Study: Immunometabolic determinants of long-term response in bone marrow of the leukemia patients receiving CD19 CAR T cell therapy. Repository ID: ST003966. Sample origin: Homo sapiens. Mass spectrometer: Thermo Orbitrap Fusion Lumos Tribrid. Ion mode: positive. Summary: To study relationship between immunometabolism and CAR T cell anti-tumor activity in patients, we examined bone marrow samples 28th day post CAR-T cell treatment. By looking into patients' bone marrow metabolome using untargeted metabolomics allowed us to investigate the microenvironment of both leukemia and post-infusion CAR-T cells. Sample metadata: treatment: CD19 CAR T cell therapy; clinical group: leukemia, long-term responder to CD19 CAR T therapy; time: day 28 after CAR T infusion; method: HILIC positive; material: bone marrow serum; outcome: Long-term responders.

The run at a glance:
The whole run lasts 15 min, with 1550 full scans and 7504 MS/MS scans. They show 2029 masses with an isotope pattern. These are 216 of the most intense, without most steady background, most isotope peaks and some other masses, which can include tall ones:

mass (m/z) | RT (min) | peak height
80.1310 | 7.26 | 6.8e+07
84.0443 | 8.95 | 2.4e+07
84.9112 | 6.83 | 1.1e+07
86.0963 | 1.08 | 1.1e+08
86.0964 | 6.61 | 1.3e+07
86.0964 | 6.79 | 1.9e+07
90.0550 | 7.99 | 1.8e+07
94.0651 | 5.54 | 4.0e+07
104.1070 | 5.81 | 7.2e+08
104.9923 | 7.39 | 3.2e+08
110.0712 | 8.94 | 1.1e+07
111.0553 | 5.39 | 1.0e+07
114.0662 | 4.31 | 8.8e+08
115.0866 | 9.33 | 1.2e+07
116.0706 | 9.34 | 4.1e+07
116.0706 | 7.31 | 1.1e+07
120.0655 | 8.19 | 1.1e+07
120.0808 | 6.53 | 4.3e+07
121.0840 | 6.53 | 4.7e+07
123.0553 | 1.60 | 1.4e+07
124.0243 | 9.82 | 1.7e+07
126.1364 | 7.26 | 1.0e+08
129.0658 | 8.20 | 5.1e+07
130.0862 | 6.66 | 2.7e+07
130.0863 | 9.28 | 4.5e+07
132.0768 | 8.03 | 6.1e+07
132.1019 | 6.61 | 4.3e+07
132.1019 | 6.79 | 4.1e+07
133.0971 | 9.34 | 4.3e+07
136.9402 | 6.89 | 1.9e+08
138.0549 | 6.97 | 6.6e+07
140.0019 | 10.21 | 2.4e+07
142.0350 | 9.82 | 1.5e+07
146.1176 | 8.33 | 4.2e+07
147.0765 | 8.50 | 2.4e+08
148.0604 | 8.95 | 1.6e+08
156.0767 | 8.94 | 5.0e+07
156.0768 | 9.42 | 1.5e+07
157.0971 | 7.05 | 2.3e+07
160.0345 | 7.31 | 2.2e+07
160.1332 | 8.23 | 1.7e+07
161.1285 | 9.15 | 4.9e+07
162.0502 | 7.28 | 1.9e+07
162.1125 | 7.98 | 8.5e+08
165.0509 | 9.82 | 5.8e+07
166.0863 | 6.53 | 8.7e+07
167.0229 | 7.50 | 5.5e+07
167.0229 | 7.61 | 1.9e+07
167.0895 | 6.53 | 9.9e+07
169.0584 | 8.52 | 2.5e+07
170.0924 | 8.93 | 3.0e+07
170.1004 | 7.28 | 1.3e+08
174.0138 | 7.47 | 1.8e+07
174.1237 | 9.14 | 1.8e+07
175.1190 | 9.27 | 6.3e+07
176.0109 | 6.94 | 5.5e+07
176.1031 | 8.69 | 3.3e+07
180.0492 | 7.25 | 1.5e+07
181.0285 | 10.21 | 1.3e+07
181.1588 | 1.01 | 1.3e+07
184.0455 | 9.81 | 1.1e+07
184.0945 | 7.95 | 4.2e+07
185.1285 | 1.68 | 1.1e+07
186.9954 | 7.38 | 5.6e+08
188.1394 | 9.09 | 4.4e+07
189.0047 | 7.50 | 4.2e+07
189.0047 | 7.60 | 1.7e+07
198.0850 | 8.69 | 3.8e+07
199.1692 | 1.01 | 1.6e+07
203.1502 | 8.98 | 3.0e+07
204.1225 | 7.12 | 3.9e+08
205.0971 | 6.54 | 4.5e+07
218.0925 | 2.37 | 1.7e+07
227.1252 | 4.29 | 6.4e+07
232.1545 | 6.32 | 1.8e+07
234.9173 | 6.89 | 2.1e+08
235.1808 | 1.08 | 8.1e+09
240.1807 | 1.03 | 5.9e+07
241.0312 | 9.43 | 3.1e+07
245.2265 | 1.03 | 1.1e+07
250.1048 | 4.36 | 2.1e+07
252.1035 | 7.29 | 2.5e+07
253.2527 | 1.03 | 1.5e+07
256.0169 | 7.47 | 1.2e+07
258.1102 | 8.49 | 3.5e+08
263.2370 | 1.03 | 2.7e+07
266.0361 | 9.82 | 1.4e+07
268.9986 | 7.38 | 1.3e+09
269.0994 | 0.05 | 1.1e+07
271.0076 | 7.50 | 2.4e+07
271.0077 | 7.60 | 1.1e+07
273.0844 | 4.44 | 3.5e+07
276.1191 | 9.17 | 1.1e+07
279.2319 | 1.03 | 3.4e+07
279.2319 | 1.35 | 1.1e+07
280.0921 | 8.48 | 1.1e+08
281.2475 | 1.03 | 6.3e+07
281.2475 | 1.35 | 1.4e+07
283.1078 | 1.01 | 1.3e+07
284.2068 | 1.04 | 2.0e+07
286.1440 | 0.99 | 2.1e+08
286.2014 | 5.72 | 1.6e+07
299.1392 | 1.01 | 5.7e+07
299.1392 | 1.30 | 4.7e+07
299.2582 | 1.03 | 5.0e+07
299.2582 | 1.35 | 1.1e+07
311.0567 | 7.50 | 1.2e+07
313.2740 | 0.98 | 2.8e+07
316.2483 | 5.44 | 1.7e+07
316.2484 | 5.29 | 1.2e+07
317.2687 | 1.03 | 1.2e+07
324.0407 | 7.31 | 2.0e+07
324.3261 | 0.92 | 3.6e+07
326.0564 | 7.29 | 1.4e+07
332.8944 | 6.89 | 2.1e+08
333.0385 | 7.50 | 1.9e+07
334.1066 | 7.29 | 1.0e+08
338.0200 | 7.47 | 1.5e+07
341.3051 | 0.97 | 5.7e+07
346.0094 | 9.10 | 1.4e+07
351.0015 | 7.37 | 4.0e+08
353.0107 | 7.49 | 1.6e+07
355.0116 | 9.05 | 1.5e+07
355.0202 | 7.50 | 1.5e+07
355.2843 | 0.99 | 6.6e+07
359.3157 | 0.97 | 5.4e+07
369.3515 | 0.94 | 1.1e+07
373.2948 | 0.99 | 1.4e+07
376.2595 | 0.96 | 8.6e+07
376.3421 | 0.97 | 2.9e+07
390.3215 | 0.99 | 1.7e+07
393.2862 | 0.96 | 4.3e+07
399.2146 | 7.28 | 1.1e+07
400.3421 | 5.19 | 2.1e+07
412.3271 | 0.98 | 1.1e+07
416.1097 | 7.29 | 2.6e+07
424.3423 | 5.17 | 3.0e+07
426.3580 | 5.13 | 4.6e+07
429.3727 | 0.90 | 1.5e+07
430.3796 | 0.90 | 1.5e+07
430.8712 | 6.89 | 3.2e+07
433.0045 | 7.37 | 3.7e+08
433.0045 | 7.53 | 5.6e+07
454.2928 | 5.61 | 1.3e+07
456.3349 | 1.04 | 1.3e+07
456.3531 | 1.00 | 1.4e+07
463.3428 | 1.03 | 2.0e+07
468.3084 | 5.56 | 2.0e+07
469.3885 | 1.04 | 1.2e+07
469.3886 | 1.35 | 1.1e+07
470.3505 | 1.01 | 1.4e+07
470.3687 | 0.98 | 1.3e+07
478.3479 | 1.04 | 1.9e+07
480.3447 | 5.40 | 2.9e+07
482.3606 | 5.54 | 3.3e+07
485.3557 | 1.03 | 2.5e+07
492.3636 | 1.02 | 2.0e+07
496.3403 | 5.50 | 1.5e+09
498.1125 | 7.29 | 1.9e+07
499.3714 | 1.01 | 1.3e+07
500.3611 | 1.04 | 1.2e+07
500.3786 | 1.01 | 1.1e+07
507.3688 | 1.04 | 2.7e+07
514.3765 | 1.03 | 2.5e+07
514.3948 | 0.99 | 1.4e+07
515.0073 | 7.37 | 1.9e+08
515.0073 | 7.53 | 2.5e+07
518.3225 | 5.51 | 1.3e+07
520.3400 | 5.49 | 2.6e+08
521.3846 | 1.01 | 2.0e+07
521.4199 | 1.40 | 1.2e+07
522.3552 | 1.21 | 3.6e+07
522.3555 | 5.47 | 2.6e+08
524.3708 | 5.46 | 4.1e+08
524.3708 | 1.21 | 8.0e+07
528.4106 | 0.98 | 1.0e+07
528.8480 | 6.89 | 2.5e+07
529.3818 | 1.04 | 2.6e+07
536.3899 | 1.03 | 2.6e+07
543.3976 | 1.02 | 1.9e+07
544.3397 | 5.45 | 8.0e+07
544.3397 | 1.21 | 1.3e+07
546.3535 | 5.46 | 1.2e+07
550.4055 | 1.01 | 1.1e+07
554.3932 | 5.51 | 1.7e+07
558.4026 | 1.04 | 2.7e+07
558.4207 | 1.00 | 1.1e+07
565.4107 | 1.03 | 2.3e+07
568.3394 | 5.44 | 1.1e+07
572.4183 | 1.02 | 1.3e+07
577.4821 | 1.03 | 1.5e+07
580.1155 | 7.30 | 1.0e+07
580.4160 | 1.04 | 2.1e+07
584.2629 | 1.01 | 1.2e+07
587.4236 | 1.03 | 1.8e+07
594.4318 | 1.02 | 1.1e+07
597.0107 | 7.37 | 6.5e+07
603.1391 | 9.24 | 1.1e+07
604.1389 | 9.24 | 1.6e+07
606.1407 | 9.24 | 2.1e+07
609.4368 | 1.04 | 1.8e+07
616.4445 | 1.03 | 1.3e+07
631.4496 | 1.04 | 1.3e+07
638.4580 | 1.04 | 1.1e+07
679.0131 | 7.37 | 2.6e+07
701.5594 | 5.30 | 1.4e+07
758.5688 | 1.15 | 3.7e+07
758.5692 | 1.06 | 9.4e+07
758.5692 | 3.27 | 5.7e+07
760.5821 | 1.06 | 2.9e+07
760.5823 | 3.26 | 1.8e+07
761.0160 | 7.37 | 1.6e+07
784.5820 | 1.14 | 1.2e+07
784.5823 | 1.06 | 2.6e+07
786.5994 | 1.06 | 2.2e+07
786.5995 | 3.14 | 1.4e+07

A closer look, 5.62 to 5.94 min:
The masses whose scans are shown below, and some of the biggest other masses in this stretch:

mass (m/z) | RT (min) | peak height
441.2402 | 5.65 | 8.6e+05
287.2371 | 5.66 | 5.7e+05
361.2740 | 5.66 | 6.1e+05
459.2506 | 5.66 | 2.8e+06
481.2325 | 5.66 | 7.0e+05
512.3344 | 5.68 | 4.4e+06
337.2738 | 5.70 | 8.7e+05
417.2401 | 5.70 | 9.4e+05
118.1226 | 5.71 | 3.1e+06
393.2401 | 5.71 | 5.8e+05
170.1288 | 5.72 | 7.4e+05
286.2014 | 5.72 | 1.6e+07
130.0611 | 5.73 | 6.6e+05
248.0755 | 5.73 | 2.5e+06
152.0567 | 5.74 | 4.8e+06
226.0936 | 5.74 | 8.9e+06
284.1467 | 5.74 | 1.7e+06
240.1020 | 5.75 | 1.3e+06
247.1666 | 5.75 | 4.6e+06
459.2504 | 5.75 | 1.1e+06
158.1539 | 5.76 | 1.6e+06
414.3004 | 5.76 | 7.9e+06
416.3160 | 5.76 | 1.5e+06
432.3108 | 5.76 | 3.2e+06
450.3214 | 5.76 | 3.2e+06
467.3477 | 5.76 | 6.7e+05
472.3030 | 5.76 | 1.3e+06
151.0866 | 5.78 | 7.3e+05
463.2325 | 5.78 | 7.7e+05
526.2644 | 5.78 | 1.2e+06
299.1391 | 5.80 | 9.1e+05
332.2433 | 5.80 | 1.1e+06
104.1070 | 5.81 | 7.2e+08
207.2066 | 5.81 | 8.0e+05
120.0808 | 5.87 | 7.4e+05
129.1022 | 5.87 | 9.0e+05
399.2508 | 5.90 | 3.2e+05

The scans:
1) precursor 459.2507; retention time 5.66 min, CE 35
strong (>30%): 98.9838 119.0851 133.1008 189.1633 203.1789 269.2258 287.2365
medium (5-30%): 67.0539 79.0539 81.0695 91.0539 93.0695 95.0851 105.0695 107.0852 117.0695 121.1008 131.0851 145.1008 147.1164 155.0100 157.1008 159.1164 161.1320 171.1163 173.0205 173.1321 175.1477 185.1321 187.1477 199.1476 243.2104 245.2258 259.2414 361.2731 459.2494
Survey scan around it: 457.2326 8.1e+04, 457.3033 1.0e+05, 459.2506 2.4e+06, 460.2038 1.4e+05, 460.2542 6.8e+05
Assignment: A weak lead: LPA 20:4, C23H39O7P, [M+H]+. Estimated probability 0.65.

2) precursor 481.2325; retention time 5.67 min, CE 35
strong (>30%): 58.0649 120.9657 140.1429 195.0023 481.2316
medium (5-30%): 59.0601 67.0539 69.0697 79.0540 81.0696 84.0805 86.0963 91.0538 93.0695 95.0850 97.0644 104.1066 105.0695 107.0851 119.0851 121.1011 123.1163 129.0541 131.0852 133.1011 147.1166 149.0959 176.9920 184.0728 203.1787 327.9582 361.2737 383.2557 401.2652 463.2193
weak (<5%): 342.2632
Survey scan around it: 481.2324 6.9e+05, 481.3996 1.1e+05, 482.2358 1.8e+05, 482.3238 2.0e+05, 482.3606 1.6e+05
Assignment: Appears at about the same time as scan 1, and the two masses fit one molecule, C23H39O7P, as [M+H]+ there and [M+Na]+ here. Without that clue: Fragments with one fitting formula: 140.1429 C9H18N+, 123.1163 C9H15+, 81.0696 C6H9+, 67.0539 C5H7+, 58.0649 C3H8N+.

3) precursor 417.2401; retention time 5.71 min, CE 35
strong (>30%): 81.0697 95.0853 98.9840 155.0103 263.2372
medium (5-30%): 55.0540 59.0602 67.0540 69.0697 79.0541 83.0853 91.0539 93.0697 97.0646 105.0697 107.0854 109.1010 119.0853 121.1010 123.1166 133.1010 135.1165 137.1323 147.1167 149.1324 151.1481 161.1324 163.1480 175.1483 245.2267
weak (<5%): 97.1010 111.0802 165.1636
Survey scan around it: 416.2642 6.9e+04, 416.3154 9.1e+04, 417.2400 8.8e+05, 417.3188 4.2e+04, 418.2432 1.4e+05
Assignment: Tentative composition C21H38O6P+. Estimated probability 0.64.
Ranked candidates for C21H37O6P [M+H]+:
- CPA(18:2(9Z,12Z)/0:0), CCCCCC=CCC=CCCCCCCCC(=O)OCC1COP(=O)(O)O1, p=0.43
- something else, p=0.57

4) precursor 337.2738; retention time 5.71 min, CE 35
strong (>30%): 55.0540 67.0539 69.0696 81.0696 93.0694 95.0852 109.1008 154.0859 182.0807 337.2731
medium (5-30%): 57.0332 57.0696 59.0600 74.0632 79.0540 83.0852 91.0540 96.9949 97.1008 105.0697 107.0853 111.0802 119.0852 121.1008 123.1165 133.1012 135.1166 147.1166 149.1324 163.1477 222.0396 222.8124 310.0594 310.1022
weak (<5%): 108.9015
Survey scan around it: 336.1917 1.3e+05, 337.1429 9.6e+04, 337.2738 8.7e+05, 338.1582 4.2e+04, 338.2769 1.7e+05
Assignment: Probably MG 18:2, C21H38O4, as [M+H-H2O]+. Estimated probability 0.75.

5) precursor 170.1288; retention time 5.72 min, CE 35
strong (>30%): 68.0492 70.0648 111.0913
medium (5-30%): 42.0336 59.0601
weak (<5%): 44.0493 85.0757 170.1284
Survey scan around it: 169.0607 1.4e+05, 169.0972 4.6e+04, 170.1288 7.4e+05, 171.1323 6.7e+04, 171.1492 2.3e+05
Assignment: Ion formula C8H16N3O+; adduct and structure open. Estimated probability 1.00.

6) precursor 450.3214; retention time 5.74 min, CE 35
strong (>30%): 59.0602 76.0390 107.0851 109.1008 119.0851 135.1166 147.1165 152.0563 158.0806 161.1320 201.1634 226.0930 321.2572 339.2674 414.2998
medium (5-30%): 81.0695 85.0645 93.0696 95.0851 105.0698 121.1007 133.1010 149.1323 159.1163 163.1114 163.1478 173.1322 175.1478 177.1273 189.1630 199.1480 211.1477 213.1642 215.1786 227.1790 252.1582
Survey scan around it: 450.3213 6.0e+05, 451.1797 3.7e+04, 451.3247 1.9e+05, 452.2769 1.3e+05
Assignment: Ion formula C26H44NO5+; adduct and structure open. Estimated probability 1.00. Class: Steroids and steroid derivatives.

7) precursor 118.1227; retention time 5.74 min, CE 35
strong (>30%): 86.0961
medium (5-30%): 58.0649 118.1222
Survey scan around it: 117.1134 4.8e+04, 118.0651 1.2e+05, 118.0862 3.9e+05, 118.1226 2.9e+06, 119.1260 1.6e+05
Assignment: Ion formula C6H16NO+; adduct and structure open. Estimated probability 1.00.

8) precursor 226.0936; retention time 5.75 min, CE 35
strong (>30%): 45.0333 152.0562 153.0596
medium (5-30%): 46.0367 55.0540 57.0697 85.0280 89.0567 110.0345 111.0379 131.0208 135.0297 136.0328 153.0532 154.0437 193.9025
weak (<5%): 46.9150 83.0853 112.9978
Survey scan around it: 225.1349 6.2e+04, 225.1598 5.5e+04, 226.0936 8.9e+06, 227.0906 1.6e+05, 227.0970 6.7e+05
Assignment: Tentative composition C8H12N5O3+. Estimated probability 0.85. Class: Imidazopyrimidines.

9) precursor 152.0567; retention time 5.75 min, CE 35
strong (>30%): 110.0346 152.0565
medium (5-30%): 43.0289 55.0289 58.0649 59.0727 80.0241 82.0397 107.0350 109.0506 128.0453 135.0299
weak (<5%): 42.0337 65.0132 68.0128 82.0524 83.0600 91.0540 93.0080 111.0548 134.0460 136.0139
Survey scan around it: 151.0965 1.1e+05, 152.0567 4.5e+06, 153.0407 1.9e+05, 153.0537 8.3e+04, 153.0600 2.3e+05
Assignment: Comes out with scan 8, whose fragments include this mass, so it may be a piece formed before the scan. From this scan alone: Ion formula C5H6N5O+; adduct and structure open. Estimated probability 1.00. Class: Imidazopyrimidines. Possibly formed in the source.

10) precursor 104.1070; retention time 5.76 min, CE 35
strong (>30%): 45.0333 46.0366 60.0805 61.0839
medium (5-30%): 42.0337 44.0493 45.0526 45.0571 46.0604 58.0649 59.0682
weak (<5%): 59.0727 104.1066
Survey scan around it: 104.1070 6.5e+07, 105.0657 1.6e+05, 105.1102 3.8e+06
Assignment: Ion formula C5H14NO+; adduct and structure open. Estimated probability 1.00. Class: Organonitrogen compounds. Possibly formed in the source.

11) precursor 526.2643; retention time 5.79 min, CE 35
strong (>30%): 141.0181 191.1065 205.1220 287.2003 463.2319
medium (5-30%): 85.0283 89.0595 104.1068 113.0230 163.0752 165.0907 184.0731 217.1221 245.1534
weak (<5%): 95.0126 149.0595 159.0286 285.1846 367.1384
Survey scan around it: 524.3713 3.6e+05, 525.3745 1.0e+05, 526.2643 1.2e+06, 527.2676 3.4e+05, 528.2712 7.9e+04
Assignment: Tentative composition C26H40NO10+. Estimated probability 0.88. Class: Prenol lipids.

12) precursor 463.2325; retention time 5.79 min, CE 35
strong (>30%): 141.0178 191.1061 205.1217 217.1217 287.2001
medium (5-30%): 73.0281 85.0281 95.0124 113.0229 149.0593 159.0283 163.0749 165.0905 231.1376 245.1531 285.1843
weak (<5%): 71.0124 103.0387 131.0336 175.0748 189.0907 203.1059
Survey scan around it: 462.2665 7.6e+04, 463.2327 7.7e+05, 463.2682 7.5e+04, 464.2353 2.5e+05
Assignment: Elutes with scan 11, which has this ion among its fragments, so it may be a piece formed before the scan. Going by this scan only: Ion formula C25H35O8+; adduct and structure open. Estimated probability 0.98.

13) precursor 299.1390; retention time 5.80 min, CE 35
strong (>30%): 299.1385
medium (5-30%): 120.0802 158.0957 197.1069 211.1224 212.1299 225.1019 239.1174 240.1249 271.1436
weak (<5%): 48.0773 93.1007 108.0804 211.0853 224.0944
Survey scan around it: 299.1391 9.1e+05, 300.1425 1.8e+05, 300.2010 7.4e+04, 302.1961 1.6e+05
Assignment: Tentative composition C17H19N2O3+. Estimated probability 0.79.

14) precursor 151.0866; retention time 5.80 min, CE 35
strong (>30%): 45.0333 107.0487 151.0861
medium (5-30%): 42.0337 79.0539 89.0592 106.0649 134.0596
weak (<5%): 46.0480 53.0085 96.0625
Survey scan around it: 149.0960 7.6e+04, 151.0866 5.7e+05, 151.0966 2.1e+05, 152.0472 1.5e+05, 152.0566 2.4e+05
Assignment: Ion formula C8H11N2O+; adduct and structure open. Estimated probability 1.00.

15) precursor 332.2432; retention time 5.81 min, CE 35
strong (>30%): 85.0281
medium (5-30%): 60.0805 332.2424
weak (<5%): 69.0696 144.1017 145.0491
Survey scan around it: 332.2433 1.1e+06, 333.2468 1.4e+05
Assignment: [M+H]+ of CAR 10:0;O, C17H33NO5 (rule-based lipid annotation).

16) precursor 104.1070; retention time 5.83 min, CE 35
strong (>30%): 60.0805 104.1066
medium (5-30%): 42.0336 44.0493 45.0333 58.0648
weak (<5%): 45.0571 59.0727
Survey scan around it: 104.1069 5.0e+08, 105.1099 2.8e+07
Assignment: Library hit: Choline; C5H14NO; [M]+; C[N+](C)(C)CCO. (Organic nitrogen compounds > Organonitrogen compounds)

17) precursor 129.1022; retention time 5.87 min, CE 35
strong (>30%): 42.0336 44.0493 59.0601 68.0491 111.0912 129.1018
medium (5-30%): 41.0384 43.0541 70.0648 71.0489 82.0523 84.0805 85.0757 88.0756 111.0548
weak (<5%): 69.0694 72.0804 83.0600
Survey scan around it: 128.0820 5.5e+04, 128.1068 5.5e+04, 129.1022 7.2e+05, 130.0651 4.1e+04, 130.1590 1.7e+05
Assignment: Likely formula C6H12N2O ([M+H]+, ion C6H13N2O+). Estimated probability 0.83.
Ranked candidates for C6H12N2O [M+H]+:
- CC1=NC(C)CC(O)N1 (in silico), p=0.10
- N-ethenyl-2-hydroxy-N'-methylpropanimidamide, C=CNC(=NC)C(C)O, p=0.04
- something else, p=0.86

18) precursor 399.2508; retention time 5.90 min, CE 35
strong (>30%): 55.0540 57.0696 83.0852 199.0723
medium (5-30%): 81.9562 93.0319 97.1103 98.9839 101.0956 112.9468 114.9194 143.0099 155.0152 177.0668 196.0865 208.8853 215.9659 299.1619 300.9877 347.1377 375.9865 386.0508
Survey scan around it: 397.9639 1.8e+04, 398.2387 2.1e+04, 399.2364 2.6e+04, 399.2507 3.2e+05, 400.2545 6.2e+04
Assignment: Tri(butoxyethyl)phosphate, CCCCOCCOP(=O)(OCCOCCCC)OCCOCCCC or a close isomer (C18H39O7P, [M+H]+). Estimated probability 0.92. Class: Organic phosphoric acids and derivatives.
Ranked candidates for C18H39O7P [M+H]+:
- Tri(butoxyethyl)phosphate, CCCCOCCOP(=O)(OCCOCCCC)OCCOCCCC, p=0.47
- something else, p=0.53

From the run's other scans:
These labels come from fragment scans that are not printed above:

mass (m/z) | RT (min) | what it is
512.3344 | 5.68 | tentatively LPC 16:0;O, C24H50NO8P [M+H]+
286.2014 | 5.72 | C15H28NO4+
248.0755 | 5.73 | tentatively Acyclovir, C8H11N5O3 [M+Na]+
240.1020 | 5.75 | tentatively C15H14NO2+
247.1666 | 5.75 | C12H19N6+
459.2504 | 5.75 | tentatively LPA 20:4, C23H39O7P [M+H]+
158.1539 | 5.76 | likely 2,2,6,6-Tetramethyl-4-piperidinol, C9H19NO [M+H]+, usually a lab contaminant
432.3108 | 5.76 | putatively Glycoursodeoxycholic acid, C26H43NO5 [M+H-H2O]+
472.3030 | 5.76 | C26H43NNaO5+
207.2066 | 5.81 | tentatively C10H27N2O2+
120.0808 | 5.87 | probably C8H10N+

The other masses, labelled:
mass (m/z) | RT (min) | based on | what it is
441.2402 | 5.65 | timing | probably [M+H-H2O]+ of the molecule that gives 459.2506 (tentatively LPA 20:4)
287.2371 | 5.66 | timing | probably an in-source fragment of the molecule that gives 459.2506 (tentatively LPA 20:4)
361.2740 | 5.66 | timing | probably an in-source fragment of the molecule that gives 459.2506 (tentatively LPA 20:4)
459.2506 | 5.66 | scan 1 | tentatively LPA 20:4, C23H39O7P [M+H]+
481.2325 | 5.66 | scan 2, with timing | probably [M+Na]+ of the molecule that gives 459.2506 (tentatively LPA 20:4)
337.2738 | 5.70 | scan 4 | likely MG 18:2, C21H38O4 [M+H-H2O]+
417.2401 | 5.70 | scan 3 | tentatively C21H38O6P+
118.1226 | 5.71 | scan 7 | C6H16NO+
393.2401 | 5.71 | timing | probably [M+K]+ of the molecule that gives 337.2738 (likely MG 18:2)
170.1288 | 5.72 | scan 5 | C8H16N3O+
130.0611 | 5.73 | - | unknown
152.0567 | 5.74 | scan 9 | C5H6N5O+
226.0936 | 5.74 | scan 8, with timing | probably [M+H]+ of the molecule that gives 248.0755 (tentatively Acyclovir)
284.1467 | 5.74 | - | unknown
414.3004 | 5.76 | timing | probably [M+H-2H2O]+ of the molecule that gives 432.3108 (putatively Glycoursodeoxycholic acid)
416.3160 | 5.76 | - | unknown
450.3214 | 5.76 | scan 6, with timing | probably [M+H]+ of the molecule that gives 432.3108 (putatively Glycoursodeoxycholic acid)
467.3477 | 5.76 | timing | probably [M+NH4]+ of the molecule that gives 432.3108 (putatively Glycoursodeoxycholic acid)
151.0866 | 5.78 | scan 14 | C8H11N2O+
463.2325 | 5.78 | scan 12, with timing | C25H35O8+, probably an in-source fragment of the molecule that gives 526.2644 (tentatively C26H40NO10+)
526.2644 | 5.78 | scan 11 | tentatively C26H40NO10+
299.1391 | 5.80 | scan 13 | tentatively C17H19N2O3+
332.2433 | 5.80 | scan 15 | CAR 10:0;O, C17H33NO5 [M+H]+
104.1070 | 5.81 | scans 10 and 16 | putatively Choline, C5H14NO [M]+
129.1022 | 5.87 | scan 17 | probably C6H12N2O [M+H]+
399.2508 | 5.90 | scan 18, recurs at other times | Tri(butoxyethyl)phosphate or an isomer, C18H39O7P [M+H]+, usually a lab contaminant (perhaps background, or a peak's tail)

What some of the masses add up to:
- At 5.66 min, 5 masses probably come from one molecule, tentatively LPA 20:4 (C23H39O7P): 459.2506 [M+H]+, 481.2325 [M+Na]+, 441.2402 [M+H-H2O]+, 287.2371 fragment and 361.2740 fragment.
- At 5.70 min, 2 masses probably come from one molecule, likely MG 18:2 (C21H38O4): 337.2738 [M+H-H2O]+ and 393.2401 [M+K]+.
- At 5.73 min, 2 masses probably come from one molecule, tentatively Acyclovir (C8H11N5O3): 248.0755 [M+Na]+ and 226.0936 [M+H]+.
- At 5.76 min, 4 masses probably come from one molecule, putatively Glycoursodeoxycholic acid (C26H43NO5): 432.3108 [M+H-H2O]+, 450.3214 [M+H]+, 467.3477 [M+NH4]+ and 414.3004 [M+H-2H2O]+.